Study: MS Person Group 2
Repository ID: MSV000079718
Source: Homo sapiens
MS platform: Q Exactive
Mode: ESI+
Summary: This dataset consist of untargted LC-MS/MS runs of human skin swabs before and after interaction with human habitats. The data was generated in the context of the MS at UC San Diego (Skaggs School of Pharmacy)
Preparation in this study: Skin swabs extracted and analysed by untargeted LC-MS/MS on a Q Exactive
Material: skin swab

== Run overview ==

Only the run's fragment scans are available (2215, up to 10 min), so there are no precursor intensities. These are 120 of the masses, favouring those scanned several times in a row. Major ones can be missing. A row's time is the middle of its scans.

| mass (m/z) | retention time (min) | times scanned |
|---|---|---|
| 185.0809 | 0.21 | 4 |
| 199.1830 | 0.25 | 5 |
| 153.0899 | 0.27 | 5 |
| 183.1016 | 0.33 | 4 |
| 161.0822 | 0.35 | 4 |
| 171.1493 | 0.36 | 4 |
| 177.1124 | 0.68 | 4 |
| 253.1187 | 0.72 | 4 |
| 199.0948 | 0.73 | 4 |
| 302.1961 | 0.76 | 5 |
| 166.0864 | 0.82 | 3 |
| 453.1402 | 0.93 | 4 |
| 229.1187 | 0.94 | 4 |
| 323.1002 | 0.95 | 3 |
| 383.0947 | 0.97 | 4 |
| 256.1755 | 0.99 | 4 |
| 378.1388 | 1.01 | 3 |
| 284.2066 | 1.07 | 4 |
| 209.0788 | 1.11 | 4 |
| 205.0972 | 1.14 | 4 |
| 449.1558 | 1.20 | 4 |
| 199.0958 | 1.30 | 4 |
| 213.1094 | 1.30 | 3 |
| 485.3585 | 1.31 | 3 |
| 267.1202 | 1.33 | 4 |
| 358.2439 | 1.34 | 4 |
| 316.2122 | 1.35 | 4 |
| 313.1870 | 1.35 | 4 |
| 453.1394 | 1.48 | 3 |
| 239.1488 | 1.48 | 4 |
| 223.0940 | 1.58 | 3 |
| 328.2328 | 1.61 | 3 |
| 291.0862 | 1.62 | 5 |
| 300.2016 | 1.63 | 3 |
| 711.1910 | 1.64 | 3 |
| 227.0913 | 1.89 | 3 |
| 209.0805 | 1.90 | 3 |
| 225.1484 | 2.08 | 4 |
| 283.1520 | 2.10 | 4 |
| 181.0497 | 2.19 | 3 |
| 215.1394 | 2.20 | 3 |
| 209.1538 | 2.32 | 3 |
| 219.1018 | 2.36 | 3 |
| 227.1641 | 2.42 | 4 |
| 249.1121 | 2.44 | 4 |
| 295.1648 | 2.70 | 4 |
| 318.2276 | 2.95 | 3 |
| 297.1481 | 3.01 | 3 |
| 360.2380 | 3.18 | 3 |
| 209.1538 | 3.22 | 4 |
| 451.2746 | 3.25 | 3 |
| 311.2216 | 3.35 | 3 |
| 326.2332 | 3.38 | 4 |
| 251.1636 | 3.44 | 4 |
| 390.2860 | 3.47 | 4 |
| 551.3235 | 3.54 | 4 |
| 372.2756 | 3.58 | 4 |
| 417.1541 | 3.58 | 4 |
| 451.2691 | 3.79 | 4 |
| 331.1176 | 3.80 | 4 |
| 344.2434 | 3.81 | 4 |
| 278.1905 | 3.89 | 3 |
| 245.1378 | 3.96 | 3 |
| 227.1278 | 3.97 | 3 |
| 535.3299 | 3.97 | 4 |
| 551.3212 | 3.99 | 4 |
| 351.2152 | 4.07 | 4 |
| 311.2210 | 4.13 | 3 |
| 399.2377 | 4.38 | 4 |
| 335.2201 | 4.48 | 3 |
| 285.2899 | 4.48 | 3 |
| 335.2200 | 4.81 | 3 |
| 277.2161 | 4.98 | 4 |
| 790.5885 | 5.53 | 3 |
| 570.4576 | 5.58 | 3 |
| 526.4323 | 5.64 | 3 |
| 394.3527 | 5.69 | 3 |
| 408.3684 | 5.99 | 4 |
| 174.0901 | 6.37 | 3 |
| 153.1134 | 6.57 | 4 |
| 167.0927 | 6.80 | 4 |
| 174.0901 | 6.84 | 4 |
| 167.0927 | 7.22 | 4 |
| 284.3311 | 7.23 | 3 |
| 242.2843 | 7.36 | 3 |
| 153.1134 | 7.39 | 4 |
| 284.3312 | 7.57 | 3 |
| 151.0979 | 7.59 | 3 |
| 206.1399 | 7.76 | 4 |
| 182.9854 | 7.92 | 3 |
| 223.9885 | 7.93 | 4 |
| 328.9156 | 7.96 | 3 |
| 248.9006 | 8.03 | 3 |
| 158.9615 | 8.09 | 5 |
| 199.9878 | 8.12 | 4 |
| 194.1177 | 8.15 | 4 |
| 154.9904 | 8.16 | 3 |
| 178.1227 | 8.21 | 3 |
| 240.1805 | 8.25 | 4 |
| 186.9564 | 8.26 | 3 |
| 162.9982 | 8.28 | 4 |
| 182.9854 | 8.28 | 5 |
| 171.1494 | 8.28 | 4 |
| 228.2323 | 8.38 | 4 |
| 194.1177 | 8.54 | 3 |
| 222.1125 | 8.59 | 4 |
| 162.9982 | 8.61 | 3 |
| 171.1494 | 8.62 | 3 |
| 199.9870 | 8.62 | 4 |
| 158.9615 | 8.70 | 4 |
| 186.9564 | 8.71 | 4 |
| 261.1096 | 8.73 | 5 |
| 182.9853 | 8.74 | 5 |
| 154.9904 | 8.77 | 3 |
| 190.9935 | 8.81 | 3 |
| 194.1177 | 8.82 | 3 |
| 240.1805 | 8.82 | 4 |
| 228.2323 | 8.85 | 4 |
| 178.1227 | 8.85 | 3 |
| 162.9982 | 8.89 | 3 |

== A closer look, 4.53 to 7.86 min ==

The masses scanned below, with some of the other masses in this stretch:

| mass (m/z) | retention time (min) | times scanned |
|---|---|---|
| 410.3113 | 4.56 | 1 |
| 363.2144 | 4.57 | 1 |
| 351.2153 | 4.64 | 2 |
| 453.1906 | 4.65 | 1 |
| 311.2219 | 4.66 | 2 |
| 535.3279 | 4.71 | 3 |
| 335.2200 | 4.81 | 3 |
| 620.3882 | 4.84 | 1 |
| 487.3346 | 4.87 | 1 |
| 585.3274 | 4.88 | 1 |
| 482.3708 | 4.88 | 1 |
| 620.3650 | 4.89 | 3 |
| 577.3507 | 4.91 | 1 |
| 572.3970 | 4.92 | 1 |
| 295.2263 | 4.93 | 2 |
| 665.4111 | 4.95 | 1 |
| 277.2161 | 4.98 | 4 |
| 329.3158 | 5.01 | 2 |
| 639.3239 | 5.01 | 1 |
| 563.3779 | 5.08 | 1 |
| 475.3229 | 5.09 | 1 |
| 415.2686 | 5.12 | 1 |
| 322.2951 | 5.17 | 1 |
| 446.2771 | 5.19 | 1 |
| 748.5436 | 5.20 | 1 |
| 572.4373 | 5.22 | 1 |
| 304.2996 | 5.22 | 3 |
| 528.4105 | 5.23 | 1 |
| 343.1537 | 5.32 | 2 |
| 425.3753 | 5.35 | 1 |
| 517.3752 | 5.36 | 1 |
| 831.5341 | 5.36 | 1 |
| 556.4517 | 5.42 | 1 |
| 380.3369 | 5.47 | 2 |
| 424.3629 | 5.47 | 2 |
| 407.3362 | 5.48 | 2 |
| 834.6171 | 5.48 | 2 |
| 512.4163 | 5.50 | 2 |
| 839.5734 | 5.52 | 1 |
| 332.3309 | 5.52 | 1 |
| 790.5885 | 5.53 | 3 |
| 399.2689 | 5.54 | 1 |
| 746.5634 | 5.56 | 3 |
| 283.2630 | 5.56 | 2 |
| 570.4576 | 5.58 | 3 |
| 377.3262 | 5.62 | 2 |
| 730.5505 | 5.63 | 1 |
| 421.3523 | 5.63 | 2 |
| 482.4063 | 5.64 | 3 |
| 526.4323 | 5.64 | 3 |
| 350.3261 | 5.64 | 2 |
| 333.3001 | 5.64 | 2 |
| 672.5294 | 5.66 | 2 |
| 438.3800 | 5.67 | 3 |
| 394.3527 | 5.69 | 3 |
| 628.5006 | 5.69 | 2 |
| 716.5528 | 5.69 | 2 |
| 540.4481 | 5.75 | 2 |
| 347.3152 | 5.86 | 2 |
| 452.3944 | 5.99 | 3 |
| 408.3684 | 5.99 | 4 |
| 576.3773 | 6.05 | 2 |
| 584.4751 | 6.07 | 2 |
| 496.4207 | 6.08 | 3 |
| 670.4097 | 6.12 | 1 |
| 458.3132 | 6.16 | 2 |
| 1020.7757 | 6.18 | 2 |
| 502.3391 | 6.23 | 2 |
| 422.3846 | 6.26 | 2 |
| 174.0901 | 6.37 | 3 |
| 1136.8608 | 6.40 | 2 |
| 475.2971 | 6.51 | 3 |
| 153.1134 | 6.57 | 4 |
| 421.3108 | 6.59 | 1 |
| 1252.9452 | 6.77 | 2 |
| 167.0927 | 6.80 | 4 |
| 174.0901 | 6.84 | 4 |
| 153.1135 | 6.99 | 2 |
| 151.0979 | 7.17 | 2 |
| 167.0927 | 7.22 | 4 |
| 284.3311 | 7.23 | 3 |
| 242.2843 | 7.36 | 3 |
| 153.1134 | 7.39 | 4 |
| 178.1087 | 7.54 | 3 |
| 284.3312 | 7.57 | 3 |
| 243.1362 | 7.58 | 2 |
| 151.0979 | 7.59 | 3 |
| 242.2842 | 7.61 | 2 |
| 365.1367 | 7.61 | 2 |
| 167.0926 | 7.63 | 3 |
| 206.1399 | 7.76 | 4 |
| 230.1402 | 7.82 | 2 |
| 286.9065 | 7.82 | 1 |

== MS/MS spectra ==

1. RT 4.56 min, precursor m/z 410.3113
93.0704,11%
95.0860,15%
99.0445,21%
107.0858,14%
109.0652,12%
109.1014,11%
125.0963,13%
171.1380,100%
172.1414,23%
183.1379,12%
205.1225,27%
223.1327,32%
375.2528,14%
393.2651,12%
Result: Formula candidates: C20H44NO7+ 0.60. Top candidate: [M+NH4]+ of C20H40O7. Under C20H44NO7+: fragments: 223.1327 C13H19O3+, 205.1225 C13H17O2+, 183.1379 C11H19O2+, 171.1380 C10H19O2+, 109.1014 C8H13+, 109.0652 C7H9O+, 107.0858 C8H11+, 99.0445 C5H7O2+, 95.0860 C7H11+, 93.0704 C7H9+. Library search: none.

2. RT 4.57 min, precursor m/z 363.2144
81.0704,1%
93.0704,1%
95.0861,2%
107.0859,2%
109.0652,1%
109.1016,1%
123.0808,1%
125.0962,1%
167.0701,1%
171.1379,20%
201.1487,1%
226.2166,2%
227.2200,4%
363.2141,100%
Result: Ion formula probably C19H32NaO5+. Another ion of the same compound would help confirm this.
Fragment ions: 81.0704: C6H9+; 93.0704: C7H9+; 95.0861: C7H11+; 107.0859: C8H11+; 109.0652: C7H9O+; 109.1016: C8H13+; 167.0701: C9H11O3+; 171.1379: C10H19O2+; 201.1487: C11H21O3+; 363.2141: C19H32NaO5+ precursor

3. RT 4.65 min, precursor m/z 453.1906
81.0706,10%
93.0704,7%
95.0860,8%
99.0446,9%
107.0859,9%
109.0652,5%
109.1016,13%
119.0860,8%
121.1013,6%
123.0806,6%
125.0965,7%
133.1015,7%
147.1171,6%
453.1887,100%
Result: Ion formula probably C24H30NaO7+. Another ion of the same compound would help confirm this.
Fragment ions: 81.0706: C6H9+; 93.0704: C7H9+; 95.0860: C7H11+; 99.0446: C5H7O2+; 107.0859: C8H11+; 109.0652: C7H9O+; 109.1016: C8H13+; 119.0860: C9H11+; 121.1013: C9H13+; 133.1015: C10H13+; 147.1171: C11H15+; 453.1887: C24H30NaO7+ precursor

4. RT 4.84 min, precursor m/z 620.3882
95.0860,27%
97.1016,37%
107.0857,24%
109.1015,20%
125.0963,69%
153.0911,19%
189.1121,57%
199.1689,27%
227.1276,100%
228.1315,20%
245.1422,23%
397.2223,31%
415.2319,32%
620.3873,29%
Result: Fragments with one fitting formula: 109.1015 C8H13+, 107.0857 C8H11+, 97.1016 C7H13+, 95.0860 C7H11+. No confident formula. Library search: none.

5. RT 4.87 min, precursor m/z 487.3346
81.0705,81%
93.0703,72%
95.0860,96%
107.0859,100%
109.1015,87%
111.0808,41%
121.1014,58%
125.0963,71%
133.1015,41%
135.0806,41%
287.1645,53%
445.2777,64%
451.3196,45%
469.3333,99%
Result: Fragments with one fitting formula: 135.0806 C9H11O+, 133.1015 C10H13+, 121.1014 C9H13+, 111.0808 C7H11O+, 109.1015 C8H13+, 107.0859 C8H11+, 95.0860 C7H11+, 93.0703 C7H9+, 81.0705 C6H9+. No confident formula. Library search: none.

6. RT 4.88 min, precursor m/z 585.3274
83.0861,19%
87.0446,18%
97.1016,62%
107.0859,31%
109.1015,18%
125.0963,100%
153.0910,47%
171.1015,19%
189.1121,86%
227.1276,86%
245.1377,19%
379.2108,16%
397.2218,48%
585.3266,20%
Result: Ion formula probably C30H49O11+.
Fragment ions: 83.0861: C6H11+; 87.0446: C4H7O2+; 97.1016: C7H13+; 107.0859: C8H11+; 109.1015: C8H13+; 153.0910: C9H13O2+; 171.1015: C9H15O3+; 189.1121: C9H17O4+; 227.1276: C12H19O4+; 245.1377: C12H21O5+; 379.2108: C21H31O6+; 397.2218: C21H33O7+; 585.3266: C30H49O11+ precursor

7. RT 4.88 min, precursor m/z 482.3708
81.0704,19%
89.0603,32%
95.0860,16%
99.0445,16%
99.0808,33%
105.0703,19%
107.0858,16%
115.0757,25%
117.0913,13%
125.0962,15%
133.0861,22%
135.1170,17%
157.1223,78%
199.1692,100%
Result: Ion C24H52NO8+, likely [M+NH4]+ of C24H48O8; structure open. This scan alone may not settle the call.
Fragment ions: 81.0704: C6H9+; 89.0603: C4H9O2+; 95.0860: C7H11+; 99.0445: C5H7O2+; 99.0808: C6H11O+; 105.0703: C8H9+; 107.0858: C8H11+; 115.0757: C6H11O2+; 117.0913: C6H13O2+; 133.0861: C6H13O3+; 135.1170: C10H15+; 157.1223: C9H17O2+; 199.1692: C12H23O2+

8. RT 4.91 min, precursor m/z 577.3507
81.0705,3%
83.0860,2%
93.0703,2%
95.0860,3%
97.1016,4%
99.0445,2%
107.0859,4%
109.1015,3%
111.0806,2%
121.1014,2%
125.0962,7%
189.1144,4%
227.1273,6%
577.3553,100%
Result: Fragments with one fitting formula: 121.1014 C9H13+, 111.0806 C7H11O+, 109.1015 C8H13+, 107.0859 C8H11+, 99.0445 C5H7O2+, 97.1016 C7H13+, 95.0860 C7H11+, 93.0703 C7H9+, 83.0860 C6H11+, 81.0705 C6H9+. No confident formula. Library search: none.

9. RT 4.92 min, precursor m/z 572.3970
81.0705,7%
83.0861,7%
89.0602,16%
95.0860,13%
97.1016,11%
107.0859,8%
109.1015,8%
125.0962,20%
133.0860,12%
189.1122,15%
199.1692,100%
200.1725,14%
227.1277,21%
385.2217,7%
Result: Fragments with one fitting formula: 133.0860 C6H13O3+, 109.1015 C8H13+, 107.0859 C8H11+, 97.1016 C7H13+, 95.0860 C7H11+, 89.0602 C4H9O2+, 83.0861 C6H11+, 81.0705 C6H9+. No confident formula. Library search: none.

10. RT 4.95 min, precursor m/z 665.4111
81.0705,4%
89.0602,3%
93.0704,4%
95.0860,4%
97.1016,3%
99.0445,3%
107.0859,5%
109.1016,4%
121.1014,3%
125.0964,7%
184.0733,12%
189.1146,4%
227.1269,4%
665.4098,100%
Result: Fragments with one fitting formula: 121.1014 C9H13+, 109.1016 C8H13+, 107.0859 C8H11+, 99.0445 C5H7O2+, 97.1016 C7H13+, 95.0860 C7H11+, 93.0704 C7H9+, 89.0602 C4H9O2+, 81.0705 C6H9+. No confident formula. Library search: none.

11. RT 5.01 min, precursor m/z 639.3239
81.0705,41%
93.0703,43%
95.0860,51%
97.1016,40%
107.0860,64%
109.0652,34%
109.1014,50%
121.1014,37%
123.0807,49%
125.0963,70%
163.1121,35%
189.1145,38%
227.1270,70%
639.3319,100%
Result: Fragments with one fitting formula: 163.1121 C11H15O+, 121.1014 C9H13+, 109.1014 C8H13+, 109.0652 C7H9O+, 107.0860 C8H11+, 97.1016 C7H13+, 95.0860 C7H11+, 93.0703 C7H9+, 81.0705 C6H9+. No confident formula. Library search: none.

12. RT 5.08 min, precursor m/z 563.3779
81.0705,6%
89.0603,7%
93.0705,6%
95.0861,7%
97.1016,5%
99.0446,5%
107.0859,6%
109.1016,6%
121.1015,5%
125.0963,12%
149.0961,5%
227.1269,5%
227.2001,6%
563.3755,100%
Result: Fragments with one fitting formula: 149.0961 C10H13O+, 121.1015 C9H13+, 109.1016 C8H13+, 107.0859 C8H11+, 99.0446 C5H7O2+, 97.1016 C7H13+, 95.0861 C7H11+, 93.0705 C7H9+, 89.0603 C4H9O2+, 81.0705 C6H9+. Formula candidates: C29H55O10+ 0.36. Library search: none.

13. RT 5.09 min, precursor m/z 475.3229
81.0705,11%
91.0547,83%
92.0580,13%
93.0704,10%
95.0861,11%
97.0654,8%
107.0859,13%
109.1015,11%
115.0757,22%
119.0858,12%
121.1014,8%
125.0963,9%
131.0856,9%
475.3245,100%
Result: Fragments with one fitting formula: 131.0856 C10H11+, 121.1014 C9H13+, 119.0858 C9H11+, 115.0757 C6H11O2+, 109.1015 C8H13+, 107.0859 C8H11+, 97.0654 C6H9O+, 95.0861 C7H11+, 93.0704 C7H9+, 91.0547 C7H7+, 81.0705 C6H9+. No confident formula. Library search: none.

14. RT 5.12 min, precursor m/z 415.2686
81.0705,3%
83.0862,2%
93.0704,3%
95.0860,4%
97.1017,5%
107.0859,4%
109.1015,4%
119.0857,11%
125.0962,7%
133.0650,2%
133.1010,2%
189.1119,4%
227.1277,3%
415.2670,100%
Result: Formula candidates: C22H39O7+ 0.79. Top candidate: [M+H]+ of C22H38O7. Under C22H39O7+: peaks explained: 227.1277 C12H19O4+, 189.1119 C9H17O4+, 133.1010 C10H13+, 133.0650 C9H9O+, 119.0857 C9H11+, 109.1015 C8H13+, 107.0859 C8H11+, 97.1017 C7H13+, 95.0860 C7H11+, 93.0704 C7H9+, 83.0862 C6H11+, 81.0705 C6H9+. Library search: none. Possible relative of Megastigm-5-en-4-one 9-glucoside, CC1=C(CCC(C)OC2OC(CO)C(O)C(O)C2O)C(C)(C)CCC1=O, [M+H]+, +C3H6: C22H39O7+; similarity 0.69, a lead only.

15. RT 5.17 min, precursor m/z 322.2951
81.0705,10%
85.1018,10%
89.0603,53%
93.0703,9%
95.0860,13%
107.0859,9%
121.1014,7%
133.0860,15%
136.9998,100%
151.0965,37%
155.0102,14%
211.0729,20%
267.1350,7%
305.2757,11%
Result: Ion C17H40NO4+, likely [M+NH4]+ of C17H36O4; structure open. Much of the strong signal is not assigned to this ion.

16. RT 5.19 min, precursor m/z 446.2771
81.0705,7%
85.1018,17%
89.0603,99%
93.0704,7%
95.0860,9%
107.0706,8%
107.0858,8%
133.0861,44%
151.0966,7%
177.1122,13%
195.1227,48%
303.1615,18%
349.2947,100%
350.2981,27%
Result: Fragments with one fitting formula: 151.0966 C6H15O4+, 133.0861 C6H13O3+, 107.0858 C8H11+, 107.0706 C4H11O3+, 95.0860 C7H11+, 93.0704 C7H9+, 89.0603 C4H9O2+, 85.1018 C6H13+, 81.0705 C6H9+. No confident formula. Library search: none.

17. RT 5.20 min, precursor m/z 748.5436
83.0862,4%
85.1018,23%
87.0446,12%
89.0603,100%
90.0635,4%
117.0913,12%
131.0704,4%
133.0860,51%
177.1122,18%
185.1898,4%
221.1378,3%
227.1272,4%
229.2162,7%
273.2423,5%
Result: Fragments with one fitting formula: 133.0860 C6H13O3+, 117.0913 C6H13O2+, 89.0603 C4H9O2+, 87.0446 C4H7O2+, 85.1018 C6H13+. No confident formula. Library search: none.

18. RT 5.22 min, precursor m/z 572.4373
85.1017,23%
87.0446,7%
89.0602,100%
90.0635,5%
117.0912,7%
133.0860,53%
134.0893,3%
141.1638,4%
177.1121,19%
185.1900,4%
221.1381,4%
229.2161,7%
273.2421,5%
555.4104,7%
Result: [M+NH4]+ of C28H58O10; a weak lead is CCCCCCCCCCOCCOCCOCCOCCOCCOCCOCCOCCOCCO or something close to it. Class: Organooxygen compounds.
Fragment ions: 85.1017: C6H13+; 87.0446: C4H7O2+; 89.0602: C4H9O2+; 117.0912: C6H13O2+; 133.0860: C6H13O3+; 141.1638: C10H21+; 177.1121: C8H17O4+; 185.1900: C12H25O+; 229.2161: C14H29O2+; 273.2421: C16H33O3+; 555.4104: C28H59O10+ loss of NH3

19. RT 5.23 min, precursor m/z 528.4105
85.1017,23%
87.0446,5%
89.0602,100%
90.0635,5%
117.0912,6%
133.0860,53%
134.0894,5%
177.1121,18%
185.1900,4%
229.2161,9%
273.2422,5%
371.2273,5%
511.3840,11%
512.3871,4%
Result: [M+NH4]+ of C26H54O9; a weak lead is CCCCCCCCCCOCCOCCOCCOCCOCCOCCOCCOCCO or something close to it. Class: Organooxygen compounds.
Fragment ions: 85.1017: C6H13+; 87.0446: C4H7O2+; 89.0602: C4H9O2+; 117.0912: C6H13O2+; 133.0860: C6H13O3+; 177.1121: C8H17O4+; 185.1900: C12H25O+; 229.2161: C14H29O2+; 273.2422: C16H33O3+; 371.2273: C16H35O9+; 511.3840: C26H55O9+ loss of NH3

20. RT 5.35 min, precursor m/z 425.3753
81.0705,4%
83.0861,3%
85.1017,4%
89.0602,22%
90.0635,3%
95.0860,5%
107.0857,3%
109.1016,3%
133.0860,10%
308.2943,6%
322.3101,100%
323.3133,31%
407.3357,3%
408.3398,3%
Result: [M+H]+ of C25H48N2O3; a weak lead is CCCCCCCCC=CCCCCCCCC(=O)NCCC[N+](C)(C)CC(=O)[O-] or something close to it. Class: Carboxylic acids and derivatives.
Fragment ions: 81.0705: C6H9+; 95.0860: C7H11+; 308.2943: C20H38NO+; 322.3101: C21H40NO+

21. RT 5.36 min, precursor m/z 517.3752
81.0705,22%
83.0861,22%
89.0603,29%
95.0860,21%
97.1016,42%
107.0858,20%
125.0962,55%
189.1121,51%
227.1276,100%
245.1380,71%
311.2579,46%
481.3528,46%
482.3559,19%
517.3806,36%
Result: Ion formula probably C28H53O8+.
Fragment ions: 81.0705: C6H9+; 83.0861: C6H11+; 95.0860: C7H11+; 97.1016: C7H13+; 107.0858: C8H11+; 189.1121: C9H17O4+; 227.1276: C12H19O4+; 245.1380: C12H21O5+; 311.2579: C19H35O3+; 481.3528: C28H49O6+ loss of 2 H2O

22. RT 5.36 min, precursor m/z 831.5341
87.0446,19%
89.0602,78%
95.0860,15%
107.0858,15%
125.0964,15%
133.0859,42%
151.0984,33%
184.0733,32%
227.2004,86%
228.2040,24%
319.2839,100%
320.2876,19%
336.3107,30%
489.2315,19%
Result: Fragments with one fitting formula: 151.0984 C7H11N4+, 133.0859 C6H13O3+, 107.0858 C8H11+, 95.0860 C7H11+, 89.0602 C4H9O2+, 87.0446 C4H7O2+. No confident formula. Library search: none.

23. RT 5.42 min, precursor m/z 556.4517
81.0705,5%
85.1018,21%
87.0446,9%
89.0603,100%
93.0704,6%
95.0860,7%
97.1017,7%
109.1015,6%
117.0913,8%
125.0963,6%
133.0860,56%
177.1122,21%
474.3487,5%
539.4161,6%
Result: Fragments with one fitting formula: 133.0860 C6H13O3+, 117.0913 C6H13O2+, 109.1015 C8H13+, 97.1017 C7H13+, 95.0860 C7H11+, 93.0704 C7H9+, 89.0603 C4H9O2+, 87.0446 C4H7O2+, 85.1018 C6H13+, 81.0705 C6H9+. No confident formula. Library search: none.

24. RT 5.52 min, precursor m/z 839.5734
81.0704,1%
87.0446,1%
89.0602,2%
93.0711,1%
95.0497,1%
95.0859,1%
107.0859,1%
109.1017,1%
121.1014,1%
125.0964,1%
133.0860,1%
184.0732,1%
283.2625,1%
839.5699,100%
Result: Fragments with one fitting formula: 133.0860 C6H13O3+, 121.1014 C9H13+, 109.1017 C8H13+, 107.0859 C8H11+, 95.0859 C7H11+, 95.0497 C6H7O+, 89.0602 C4H9O2+, 87.0446 C4H7O2+, 81.0704 C6H9+. No confident formula. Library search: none.

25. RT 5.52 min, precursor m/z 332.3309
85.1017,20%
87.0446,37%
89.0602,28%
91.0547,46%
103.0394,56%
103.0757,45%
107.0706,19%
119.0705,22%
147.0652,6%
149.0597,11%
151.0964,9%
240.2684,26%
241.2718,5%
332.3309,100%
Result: Ion formula probably C23H42N+. Much of the strong signal is not assigned to this ion.

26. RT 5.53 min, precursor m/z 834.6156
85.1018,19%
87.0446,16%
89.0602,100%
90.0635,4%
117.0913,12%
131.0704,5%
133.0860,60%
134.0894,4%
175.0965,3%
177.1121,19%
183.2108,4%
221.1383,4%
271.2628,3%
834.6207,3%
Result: [M+NH4]+ of C41H84O15; a weak lead is CCCCCCCCCCCCCOCCOCCOCCOCCOCCOCCOCCOCCOCCOCCOCCOCCOCCOCCO or something close to it. Class: Organooxygen compounds.
Fragment ions: 85.1018: C6H13+; 87.0446: C4H7O2+; 89.0602: C4H9O2+; 117.0913: C6H13O2+; 131.0704: C6H11O3+; 133.0860: C6H13O3+; 177.1121: C8H17O4+; 221.1383: C10H21O5+; 834.6207: C41H88NO15+ precursor
Possible structures for C41H84O15 [M+NH4]+ (probability): CCCCCCCCCCCCCOCCOCCOCCOCCOCCOCCOCCOCCOCCOCCOCCOCCOCCOCCO 0.37; CC(C)CCCCCCCCCCOCCOCCOCCOCCOCCOCCOCCOCCOCCOCCOCCOCCOCCOCCO 0.05; none of these 0.58

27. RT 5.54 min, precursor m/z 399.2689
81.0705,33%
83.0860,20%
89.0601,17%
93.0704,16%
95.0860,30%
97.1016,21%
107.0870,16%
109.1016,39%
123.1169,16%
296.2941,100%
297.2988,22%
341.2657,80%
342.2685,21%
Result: Fragments with one fitting formula: 123.1169 C9H15+, 109.1016 C8H13+, 97.1016 C7H13+, 95.0860 C7H11+, 93.0704 C7H9+, 89.0601 C4H9O2+, 83.0860 C6H11+, 81.0705 C6H9+. No confident formula. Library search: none.

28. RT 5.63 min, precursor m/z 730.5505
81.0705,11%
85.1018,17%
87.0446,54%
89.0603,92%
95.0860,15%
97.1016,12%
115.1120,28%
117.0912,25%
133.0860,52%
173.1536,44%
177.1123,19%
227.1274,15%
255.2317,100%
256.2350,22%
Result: Fragments with one fitting formula: 173.1536 C10H21O2+, 133.0860 C6H13O3+, 117.0912 C6H13O2+, 115.1120 C7H15O+, 97.1016 C7H13+, 95.0860 C7H11+, 89.0603 C4H9O2+, 87.0446 C4H7O2+, 85.1018 C6H13+, 81.0705 C6H9+. No confident formula. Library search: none.

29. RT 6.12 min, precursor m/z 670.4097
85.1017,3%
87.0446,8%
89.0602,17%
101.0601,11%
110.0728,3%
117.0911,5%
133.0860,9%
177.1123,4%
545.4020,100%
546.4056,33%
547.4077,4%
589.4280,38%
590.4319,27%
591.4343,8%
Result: Fragments with one fitting formula: 133.0860 C6H13O3+, 117.0911 C6H13O2+, 101.0601 C5H9O2+, 89.0602 C4H9O2+, 87.0446 C4H7O2+. Formula candidates: C35H61NO9P+ 0.17. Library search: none.

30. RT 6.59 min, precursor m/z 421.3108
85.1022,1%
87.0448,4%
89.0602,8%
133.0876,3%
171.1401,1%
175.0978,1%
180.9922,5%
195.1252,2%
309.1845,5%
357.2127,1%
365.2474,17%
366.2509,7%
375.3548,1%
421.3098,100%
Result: Neutral losses: C4H8 to 365.2474. Fragments with one fitting formula: 89.0602 C4H9O2+, 87.0448 C4H7O2+. No confident formula. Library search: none.

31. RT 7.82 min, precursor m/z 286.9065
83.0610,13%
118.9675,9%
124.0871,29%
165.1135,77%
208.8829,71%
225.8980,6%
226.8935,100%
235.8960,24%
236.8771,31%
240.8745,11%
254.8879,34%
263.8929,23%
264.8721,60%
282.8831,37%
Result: Fragments with one fitting formula: 83.0610 C4H7N2+. No confident formula. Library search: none.

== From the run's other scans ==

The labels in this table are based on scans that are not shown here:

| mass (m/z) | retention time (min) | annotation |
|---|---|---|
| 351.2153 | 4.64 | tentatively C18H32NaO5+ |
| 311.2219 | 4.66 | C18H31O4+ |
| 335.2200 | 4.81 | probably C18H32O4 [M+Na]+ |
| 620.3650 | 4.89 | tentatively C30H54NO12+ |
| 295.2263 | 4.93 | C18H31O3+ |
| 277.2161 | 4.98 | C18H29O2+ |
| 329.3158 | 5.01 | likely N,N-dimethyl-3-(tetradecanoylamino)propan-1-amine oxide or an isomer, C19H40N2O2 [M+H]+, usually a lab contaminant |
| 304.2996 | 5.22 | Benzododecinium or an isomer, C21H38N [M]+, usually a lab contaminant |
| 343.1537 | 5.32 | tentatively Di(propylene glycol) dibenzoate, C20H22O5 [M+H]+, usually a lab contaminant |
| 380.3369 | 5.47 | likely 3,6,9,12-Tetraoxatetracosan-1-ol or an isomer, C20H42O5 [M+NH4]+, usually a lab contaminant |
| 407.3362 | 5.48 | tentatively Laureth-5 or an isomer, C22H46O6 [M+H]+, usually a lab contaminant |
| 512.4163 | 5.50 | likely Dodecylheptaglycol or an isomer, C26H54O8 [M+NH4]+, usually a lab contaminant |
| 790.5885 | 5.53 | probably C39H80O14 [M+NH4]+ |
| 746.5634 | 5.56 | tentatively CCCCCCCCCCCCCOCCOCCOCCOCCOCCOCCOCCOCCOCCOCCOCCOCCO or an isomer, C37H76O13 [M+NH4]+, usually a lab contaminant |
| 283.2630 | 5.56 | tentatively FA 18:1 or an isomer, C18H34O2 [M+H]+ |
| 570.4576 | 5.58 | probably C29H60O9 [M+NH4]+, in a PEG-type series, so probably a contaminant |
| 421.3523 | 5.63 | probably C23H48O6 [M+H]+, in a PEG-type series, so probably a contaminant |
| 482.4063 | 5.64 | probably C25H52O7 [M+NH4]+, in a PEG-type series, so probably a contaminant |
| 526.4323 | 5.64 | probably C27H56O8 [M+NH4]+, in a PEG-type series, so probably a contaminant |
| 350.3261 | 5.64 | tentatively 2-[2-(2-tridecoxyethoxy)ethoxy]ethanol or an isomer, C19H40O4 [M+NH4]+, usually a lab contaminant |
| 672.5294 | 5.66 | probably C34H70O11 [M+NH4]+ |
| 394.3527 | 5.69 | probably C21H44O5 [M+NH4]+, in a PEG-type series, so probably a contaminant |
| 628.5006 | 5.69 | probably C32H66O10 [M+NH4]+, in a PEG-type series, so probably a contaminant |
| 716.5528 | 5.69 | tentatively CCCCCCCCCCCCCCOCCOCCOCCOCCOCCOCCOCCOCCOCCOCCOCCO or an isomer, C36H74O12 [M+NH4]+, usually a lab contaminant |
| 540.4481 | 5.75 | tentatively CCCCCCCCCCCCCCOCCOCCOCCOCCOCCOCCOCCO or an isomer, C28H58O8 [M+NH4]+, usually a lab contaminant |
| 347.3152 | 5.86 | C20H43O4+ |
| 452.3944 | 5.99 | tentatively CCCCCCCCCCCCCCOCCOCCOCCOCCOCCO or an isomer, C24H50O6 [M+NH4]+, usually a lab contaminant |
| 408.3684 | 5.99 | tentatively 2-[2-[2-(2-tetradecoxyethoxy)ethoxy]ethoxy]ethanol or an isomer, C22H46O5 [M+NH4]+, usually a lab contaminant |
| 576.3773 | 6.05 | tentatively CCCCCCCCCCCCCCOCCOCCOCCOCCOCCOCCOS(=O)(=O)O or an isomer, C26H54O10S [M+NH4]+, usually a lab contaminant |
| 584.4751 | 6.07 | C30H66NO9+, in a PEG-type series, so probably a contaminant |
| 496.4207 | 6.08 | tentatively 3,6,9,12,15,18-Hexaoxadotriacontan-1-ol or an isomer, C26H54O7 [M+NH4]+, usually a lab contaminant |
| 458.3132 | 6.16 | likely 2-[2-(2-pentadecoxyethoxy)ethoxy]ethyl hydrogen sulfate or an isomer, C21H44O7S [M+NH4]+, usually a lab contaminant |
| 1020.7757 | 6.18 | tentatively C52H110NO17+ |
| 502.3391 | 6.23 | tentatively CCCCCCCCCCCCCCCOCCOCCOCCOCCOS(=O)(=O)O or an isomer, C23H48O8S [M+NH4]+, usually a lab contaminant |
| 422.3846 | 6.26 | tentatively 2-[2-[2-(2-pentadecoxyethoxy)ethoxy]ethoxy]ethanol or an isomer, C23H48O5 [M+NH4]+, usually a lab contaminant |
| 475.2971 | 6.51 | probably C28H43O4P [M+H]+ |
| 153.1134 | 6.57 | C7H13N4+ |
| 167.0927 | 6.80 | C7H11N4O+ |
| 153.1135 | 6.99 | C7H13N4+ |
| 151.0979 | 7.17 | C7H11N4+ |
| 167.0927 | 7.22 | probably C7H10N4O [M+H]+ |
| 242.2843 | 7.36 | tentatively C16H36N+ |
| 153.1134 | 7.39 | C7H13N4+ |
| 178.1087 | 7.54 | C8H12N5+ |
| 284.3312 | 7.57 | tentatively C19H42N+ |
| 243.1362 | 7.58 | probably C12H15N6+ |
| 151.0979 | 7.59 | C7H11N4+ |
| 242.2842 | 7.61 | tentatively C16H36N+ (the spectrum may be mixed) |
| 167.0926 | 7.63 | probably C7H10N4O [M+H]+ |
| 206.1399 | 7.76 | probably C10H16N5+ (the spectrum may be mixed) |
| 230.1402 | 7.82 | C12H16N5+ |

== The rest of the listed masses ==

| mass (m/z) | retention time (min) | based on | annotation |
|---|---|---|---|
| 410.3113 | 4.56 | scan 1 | unassigned |
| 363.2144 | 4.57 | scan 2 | tentatively C19H32NaO5+ |
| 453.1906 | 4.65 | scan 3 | tentatively C24H30NaO7+ |
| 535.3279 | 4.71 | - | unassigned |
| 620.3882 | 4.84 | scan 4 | unassigned |
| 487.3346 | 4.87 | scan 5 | unassigned |
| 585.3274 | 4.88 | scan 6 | tentatively C30H49O11+ |
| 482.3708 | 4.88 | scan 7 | probably C24H48O8 [M+NH4]+ |
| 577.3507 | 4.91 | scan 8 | unassigned |
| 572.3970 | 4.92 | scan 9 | unassigned |
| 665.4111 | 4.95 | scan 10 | unassigned |
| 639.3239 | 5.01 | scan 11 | unassigned |
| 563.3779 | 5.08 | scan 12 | unassigned |
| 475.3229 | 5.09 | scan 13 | unassigned |
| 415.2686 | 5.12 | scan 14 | unassigned |
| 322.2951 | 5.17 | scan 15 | probably C17H36O4 [M+NH4]+ (the spectrum may be mixed) |
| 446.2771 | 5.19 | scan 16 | unassigned |
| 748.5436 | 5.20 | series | likely an ethoxylated polymer, one of a series with steps of C2H4O |
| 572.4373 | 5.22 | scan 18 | tentatively CCCCCCCCCCOCCOCCOCCOCCOCCOCCOCCOCCOCCO or an isomer, C28H58O10 [M+NH4]+, usually a lab contaminant |
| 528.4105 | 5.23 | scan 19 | tentatively CCCCCCCCCCOCCOCCOCCOCCOCCOCCOCCOCCO or an isomer, C26H54O9 [M+NH4]+, usually a lab contaminant |
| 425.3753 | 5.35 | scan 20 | tentatively CCCCCCCCC=CCCCCCCCC(=O)NCCC[N+](C)(C)CC(=O)[O-] or an isomer, C25H48N2O3 [M+H]+, usually a lab contaminant |
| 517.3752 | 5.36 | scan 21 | tentatively C28H53O8+ |
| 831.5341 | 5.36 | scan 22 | unassigned |
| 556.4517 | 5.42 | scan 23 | unassigned |
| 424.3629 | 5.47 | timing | probably [M+NH4]+ of the molecule that gives 407.3362 (tentatively Laureth-5 or an isomer), usually a lab contaminant |
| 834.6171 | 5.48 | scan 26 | tentatively CCCCCCCCCCCCCOCCOCCOCCOCCOCCOCCOCCOCCOCCOCCOCCOCCOCCOCCO or an isomer, C41H84O15 [M+NH4]+, usually a lab contaminant |
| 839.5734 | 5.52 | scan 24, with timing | probably [M+Na]+ of the molecule that gives 834.6171 (C41H84O15), usually a lab contaminant |
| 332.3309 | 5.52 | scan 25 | tentatively C23H42N+ (the spectrum may be mixed) |
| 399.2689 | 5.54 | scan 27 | unassigned |
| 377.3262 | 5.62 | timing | probably [M+H]+ of the molecule that gives 394.3527 (C21H44O5), in a PEG-type series, so probably a contaminant |
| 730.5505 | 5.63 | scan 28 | unassigned |
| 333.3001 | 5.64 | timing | probably [M+H]+ of the molecule that gives 350.3261 (tentatively 2-[2-(2-tridecoxyethoxy)ethoxy]ethanol or an isomer), usually a lab contaminant |
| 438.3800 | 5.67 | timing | probably [M+NH4]+ of the molecule that gives 421.3523 (C23H48O6), in a PEG-type series, so probably a contaminant |
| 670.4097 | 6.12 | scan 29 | unassigned |
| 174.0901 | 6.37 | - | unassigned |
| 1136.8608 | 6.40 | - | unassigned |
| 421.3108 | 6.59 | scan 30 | unassigned |
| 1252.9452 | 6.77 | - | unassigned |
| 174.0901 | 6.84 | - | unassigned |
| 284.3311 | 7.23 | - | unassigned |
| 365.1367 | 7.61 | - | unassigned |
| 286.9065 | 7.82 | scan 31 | unassigned |

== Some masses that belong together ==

- At 5.48 min, 2 masses probably come from one molecule, tentatively Laureth-5 or an isomer (C22H46O6), usually a lab contaminant: 407.3362 [M+H]+ and 424.3629 [M+NH4]+.
- At 5.48 min, 2 masses probably come from one molecule, tentatively CCCCCCCCCCCCCOCCOCCOCCOCCOCCOCCOCCOCCOCCOCCOCCOCCOCCOCCO or an isomer (C41H84O15), usually a lab contaminant: 834.6171 [M+NH4]+ and 839.5734 [M+Na]+.
- At 5.63 min, 2 masses probably come from one molecule, C23H48O6, in a PEG-type series, so probably a contaminant: 421.3523 [M+H]+ and 438.3800 [M+NH4]+.
- At 5.64 min, 2 masses probably come from one molecule, tentatively 2-[2-(2-tridecoxyethoxy)ethoxy]ethanol or an isomer (C19H40O4), usually a lab contaminant: 350.3261 [M+NH4]+ and 333.3001 [M+H]+.
- At 5.69 min, 2 masses probably come from one molecule, C21H44O5, in a PEG-type series, so probably a contaminant: 394.3527 [M+NH4]+ and 377.3262 [M+H]+.